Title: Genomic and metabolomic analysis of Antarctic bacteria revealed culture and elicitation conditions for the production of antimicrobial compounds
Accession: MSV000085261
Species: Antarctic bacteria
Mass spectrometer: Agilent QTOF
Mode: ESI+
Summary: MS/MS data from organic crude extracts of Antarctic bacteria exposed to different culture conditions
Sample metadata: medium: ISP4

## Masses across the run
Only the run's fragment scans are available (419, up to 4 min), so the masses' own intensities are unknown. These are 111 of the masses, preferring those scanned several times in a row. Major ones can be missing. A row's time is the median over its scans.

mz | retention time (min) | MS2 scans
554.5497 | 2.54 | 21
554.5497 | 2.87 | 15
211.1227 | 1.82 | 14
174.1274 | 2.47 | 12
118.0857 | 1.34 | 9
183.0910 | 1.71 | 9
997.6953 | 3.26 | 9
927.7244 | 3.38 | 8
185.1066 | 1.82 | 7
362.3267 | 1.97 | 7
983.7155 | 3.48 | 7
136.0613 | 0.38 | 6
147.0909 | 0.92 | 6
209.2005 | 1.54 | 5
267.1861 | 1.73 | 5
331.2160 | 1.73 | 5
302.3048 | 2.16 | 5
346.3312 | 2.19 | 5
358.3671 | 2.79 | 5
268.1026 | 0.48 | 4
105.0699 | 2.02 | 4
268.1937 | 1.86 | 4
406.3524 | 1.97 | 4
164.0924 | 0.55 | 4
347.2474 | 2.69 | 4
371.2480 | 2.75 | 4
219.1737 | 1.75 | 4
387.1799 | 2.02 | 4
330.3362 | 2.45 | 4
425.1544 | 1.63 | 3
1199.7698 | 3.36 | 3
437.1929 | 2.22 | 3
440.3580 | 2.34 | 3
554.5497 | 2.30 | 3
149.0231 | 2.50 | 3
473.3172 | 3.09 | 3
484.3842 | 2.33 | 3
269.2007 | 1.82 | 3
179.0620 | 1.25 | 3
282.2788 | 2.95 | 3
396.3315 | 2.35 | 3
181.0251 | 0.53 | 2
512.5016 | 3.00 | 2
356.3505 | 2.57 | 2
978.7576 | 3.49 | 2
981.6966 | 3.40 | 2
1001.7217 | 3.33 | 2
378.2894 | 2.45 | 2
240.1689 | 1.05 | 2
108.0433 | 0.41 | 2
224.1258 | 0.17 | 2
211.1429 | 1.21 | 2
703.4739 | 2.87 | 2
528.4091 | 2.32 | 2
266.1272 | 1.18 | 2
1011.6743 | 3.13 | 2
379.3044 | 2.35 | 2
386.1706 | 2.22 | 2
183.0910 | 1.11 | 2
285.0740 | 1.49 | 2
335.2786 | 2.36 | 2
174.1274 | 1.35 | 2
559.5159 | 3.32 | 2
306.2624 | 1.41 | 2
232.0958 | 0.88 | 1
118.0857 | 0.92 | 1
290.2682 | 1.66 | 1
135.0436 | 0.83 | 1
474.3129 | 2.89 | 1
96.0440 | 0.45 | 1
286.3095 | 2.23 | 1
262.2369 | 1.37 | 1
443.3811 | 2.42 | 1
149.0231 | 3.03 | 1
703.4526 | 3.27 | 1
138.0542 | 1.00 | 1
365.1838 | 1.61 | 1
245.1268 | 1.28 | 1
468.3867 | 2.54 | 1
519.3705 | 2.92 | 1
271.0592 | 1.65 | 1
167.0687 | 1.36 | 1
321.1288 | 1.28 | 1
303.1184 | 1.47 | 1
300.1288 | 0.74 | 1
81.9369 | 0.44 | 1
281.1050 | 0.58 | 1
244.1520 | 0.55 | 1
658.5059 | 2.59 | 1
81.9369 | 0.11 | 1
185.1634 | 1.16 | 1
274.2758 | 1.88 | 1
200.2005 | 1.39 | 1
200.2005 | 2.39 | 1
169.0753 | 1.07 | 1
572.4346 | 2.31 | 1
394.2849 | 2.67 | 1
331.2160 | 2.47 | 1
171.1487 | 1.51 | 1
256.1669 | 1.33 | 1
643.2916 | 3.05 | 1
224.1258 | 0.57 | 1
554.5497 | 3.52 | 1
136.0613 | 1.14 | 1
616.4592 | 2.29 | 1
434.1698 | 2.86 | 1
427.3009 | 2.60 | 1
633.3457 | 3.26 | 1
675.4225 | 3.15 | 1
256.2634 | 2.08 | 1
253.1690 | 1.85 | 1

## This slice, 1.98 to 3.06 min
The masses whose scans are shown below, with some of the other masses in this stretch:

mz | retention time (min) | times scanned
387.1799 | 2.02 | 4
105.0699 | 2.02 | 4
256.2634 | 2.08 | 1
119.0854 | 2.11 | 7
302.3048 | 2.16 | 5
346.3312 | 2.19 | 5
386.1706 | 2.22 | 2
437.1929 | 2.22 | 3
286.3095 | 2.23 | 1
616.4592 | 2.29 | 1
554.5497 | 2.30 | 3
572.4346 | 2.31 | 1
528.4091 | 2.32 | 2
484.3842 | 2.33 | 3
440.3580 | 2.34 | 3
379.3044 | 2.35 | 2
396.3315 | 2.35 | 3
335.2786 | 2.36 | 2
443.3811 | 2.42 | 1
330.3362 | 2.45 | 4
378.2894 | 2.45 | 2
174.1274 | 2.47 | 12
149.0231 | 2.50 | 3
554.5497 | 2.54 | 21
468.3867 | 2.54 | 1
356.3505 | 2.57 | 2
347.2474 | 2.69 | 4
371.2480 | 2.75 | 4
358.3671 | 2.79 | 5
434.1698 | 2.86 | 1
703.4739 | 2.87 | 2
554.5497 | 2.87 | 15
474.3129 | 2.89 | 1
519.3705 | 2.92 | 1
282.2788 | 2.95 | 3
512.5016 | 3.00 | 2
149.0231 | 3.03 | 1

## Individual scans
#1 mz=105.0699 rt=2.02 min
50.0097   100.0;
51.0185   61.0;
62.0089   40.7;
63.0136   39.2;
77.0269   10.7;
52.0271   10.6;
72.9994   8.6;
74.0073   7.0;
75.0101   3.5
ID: The ion is C8H9+. Some main peaks are unassigned, so the spectrum may be mixed.

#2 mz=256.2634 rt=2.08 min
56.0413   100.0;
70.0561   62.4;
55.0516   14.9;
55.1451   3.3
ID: Best ion formula, uncertain: C16H34NO+. Some main peaks are unassigned, so the spectrum may be mixed.

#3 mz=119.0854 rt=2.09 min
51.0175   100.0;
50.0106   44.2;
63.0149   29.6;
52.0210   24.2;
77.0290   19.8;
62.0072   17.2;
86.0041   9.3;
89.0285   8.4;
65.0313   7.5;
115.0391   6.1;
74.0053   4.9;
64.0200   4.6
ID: The ion is C9H11+. Some main peaks are unassigned, so the spectrum may be mixed.

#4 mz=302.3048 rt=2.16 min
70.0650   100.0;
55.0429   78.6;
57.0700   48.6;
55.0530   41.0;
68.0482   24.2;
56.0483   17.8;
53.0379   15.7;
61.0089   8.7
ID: Ion C18H40NO2+, likely [M+H]+ of C18H39NO2; structure open. Likely class: Organonitrogen compounds.
Candidates for C18H39NO2 [M+H]+, with the chance of each:
2,2'-(Tetradecylimino)diethanol, CCCCCCCCCCCCCCN(CCO)CCO 10%
something else 90%
Peaks:
m/z 70.0650 C4H8N+
m/z 68.0482 C4H6N+
m/z 57.0700 C4H9+
m/z 55.0530 C4H7+
m/z 53.0379 C4H5+

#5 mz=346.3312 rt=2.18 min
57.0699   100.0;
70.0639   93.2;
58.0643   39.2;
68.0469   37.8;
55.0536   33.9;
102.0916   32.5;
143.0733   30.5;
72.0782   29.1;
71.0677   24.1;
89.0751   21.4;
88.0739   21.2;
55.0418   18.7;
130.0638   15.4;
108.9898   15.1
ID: Tentatively 2-[2-(2-hydroxyethoxy)ethyl-tetradecylamino]ethanol, CCCCCCCCCCCCCCN(CCO)CCOCCO or a related isomer (C20H43NO3, [M+H]+). This scan alone may not settle the call.
Peaks:
m/z 102.0916 C5H12NO+
m/z 88.0739 C4H10NO+
m/z 70.0639 C4H8N+
m/z 58.0643 C3H8N+
m/z 57.0699 C4H9+
m/z 55.0536 C4H7+

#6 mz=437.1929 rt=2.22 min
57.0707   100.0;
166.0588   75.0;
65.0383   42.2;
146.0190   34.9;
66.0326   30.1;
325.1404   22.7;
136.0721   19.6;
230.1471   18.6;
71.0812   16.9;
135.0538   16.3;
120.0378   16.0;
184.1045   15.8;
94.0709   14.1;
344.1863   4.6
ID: Best ion formula, uncertain: C24H30NaO6+. This scan alone may not settle the call.
Candidates for C24H30O6 [M+Na]+, with the chance of each:
Eplerenone, COC(=O)C1CC2=CC(=O)CCC2(C)C23OC2CC2(C)C(CCC24CCC(=O)O4)C13 24%
something else 76%
Peaks:
m/z 65.0383 C5H5+
m/z 57.0707 C4H9+

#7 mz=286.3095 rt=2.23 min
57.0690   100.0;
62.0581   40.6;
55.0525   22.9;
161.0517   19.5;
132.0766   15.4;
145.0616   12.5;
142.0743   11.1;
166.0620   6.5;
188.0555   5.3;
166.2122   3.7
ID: Best ion formula, uncertain: C18H40NO+. This scan alone may not settle the call.
Peaks:
m/z 57.0690 C4H9+
m/z 55.0525 C4H7+

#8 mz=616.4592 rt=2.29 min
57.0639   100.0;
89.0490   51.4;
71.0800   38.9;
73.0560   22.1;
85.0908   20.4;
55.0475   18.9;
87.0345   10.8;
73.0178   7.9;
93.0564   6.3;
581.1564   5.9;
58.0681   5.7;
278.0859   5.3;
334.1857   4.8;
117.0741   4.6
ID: Best ion formula, uncertain: C30H66NO11+. This scan alone may not settle the call. Some main peaks are unassigned, so the spectrum may be mixed.

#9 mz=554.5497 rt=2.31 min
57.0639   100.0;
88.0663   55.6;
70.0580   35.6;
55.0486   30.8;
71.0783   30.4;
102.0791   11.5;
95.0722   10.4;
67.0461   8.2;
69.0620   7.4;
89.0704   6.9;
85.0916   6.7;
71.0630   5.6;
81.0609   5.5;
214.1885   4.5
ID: Best ion formula, uncertain: C35H72NO3+. This scan alone may not settle the call. Some main peaks are unassigned, so the spectrum may be mixed.

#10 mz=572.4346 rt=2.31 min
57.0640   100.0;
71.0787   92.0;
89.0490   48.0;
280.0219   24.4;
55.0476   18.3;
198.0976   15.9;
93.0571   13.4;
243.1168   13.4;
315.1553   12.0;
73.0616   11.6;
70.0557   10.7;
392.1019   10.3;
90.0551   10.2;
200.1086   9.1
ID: The ion is C28H62NO10+. This scan alone may not settle the call. Some main peaks are unassigned, so the spectrum may be mixed.

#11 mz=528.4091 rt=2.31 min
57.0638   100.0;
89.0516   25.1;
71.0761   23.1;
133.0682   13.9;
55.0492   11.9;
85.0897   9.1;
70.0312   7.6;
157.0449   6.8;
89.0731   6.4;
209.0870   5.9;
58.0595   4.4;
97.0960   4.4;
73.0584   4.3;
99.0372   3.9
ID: Best ion formula, uncertain: C26H58NO9+. This scan alone may not settle the call. Some main peaks are unassigned, so the spectrum may be mixed.

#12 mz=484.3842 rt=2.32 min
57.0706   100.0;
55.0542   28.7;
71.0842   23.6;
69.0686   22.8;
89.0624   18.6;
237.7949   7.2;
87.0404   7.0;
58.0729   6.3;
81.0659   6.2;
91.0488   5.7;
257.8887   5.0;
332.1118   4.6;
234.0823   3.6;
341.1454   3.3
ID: Ion C24H54NO8+, likely [M+NH4]+ of C24H50O8; structure open. Likely class: Organooxygen compounds. This scan alone may not settle the call.
Candidates for C24H50O8 [M+NH4]+, with the chance of each:
CCCCCCCCCCOCCOCCOCCOCCOCCOCCOCCO 39%
something else 61%
Peaks:
m/z 71.0842 C5H11+
m/z 69.0686 C5H9+
m/z 57.0706 C4H9+
m/z 55.0542 C4H7+

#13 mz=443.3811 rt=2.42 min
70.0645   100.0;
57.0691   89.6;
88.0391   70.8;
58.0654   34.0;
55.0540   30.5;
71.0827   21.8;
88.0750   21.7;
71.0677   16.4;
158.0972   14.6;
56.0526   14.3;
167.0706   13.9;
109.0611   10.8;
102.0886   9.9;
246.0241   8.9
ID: Low-mass fragments fit 88.0750 C4H10NO+, 88.0391 C3H6NO2+, 70.0645 C4H8N+, 58.0654 C3H8N+, 57.0691 C4H9+, 55.0540 C4H7+. Commonly read as 70.0645 (proline immonium), though other structures fit. Ranked ion formulas (unconfirmed): C25H51N2O4+, score 0.35.

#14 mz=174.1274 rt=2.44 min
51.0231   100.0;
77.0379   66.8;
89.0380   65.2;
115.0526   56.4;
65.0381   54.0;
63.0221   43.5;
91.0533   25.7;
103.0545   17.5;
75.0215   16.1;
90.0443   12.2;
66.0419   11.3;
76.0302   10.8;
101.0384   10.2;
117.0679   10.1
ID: 2,2,4-Trimethyl-1,2-dihydroquinoline, C12H15N, [M+H]+, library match (level 2). SMILES CC1=CC(C)(C)Nc2ccccc21. Belongs to Organoheterocyclic compounds / Quinolines and derivatives.
Peaks:
m/z 115.0526 C9H7+ loss of C3H9N
m/z 103.0545 C8H7+ loss of C4H9N
m/z 101.0384 C8H5+ loss of C4H11N
m/z 91.0533 C7H7+ loss of C5H9N
m/z 89.0380 C7H5+ loss of C5H11N
m/z 77.0379 C6H5+ phenyl
m/z 65.0381 C5H5+
m/z 63.0221 C5H3+
m/z 51.0231 C4H3+

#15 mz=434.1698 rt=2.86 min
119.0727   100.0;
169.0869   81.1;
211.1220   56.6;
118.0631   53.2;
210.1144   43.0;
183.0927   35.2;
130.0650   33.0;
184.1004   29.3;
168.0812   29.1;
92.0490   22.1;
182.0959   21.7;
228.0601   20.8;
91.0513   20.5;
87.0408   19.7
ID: Low-mass fragments fit 130.0650 C9H8N+. Commonly read as 130.0650 (indole methylene), though other structures fit. Ranked ion formulas (unconfirmed): C24H24N3O5+, score 0.27.

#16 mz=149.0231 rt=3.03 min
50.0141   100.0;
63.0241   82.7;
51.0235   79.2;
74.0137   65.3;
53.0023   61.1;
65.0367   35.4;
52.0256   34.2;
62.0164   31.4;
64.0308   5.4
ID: The ion is C8H5O3+.
Peaks:
m/z 63.0241 C5H3+ loss of C3H2O3
m/z 53.0023 C3HO+ loss of C5H4O2
m/z 51.0235 C4H3+ loss of C4H2O3

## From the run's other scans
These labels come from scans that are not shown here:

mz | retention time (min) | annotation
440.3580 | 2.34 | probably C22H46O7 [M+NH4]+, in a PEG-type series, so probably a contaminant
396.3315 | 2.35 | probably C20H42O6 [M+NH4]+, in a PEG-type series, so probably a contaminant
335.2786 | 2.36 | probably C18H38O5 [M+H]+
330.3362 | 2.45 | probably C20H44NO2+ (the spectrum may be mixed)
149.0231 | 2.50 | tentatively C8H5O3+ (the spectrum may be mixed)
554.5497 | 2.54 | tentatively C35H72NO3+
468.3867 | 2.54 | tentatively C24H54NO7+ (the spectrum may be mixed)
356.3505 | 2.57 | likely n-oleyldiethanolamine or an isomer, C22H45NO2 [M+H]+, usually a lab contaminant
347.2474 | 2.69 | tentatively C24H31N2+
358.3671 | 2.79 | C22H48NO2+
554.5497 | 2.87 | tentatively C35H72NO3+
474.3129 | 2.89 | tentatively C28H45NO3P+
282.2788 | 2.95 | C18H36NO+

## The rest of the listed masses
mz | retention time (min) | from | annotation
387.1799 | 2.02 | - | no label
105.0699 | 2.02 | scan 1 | probably C8H9+ (the spectrum may be mixed)
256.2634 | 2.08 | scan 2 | tentatively C16H34NO+ (the spectrum may be mixed)
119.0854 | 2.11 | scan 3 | probably C9H11+ (the spectrum may be mixed)
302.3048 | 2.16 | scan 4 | probably C18H39NO2 [M+H]+
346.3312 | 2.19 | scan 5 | tentatively 2-[2-(2-hydroxyethoxy)ethyl-tetradecylamino]ethanol or an isomer, C20H43NO3 [M+H]+, usually a lab contaminant
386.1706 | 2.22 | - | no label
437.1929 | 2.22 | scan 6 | tentatively C24H30NaO6+
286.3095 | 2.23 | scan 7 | tentatively C18H40NO+
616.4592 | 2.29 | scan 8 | tentatively C30H66NO11+ (the spectrum may be mixed), in a PEG-type series, so probably a contaminant
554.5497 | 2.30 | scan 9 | tentatively C35H72NO3+ (the spectrum may be mixed)
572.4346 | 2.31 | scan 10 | probably C28H62NO10+ (the spectrum may be mixed), in a PEG-type series, so probably a contaminant
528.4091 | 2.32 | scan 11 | tentatively C26H58NO9+ (the spectrum may be mixed), in a PEG-type series, so probably a contaminant
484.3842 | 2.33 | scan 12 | probably C24H50O8 [M+NH4]+, in a PEG-type series, so probably a contaminant
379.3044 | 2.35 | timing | probably [M+H]+ of the molecule that gives 396.3315 (C20H42O6), in a PEG-type series, so probably a contaminant
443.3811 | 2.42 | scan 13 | no label
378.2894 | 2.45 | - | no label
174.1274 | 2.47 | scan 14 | putatively 2,2,4-Trimethyl-1,2-dihydroquinoline, C12H15N [M+H]+, usually a lab contaminant
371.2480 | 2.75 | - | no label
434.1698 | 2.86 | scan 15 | no label
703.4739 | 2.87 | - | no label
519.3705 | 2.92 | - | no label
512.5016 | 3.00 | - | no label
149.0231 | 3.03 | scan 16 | C8H5O3+

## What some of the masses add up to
- At 2.35 min, 2 masses probably come from one molecule, C20H42O6, in a PEG-type series, so probably a contaminant: 396.3315 [M+NH4]+ and 379.3044 [M+H]+.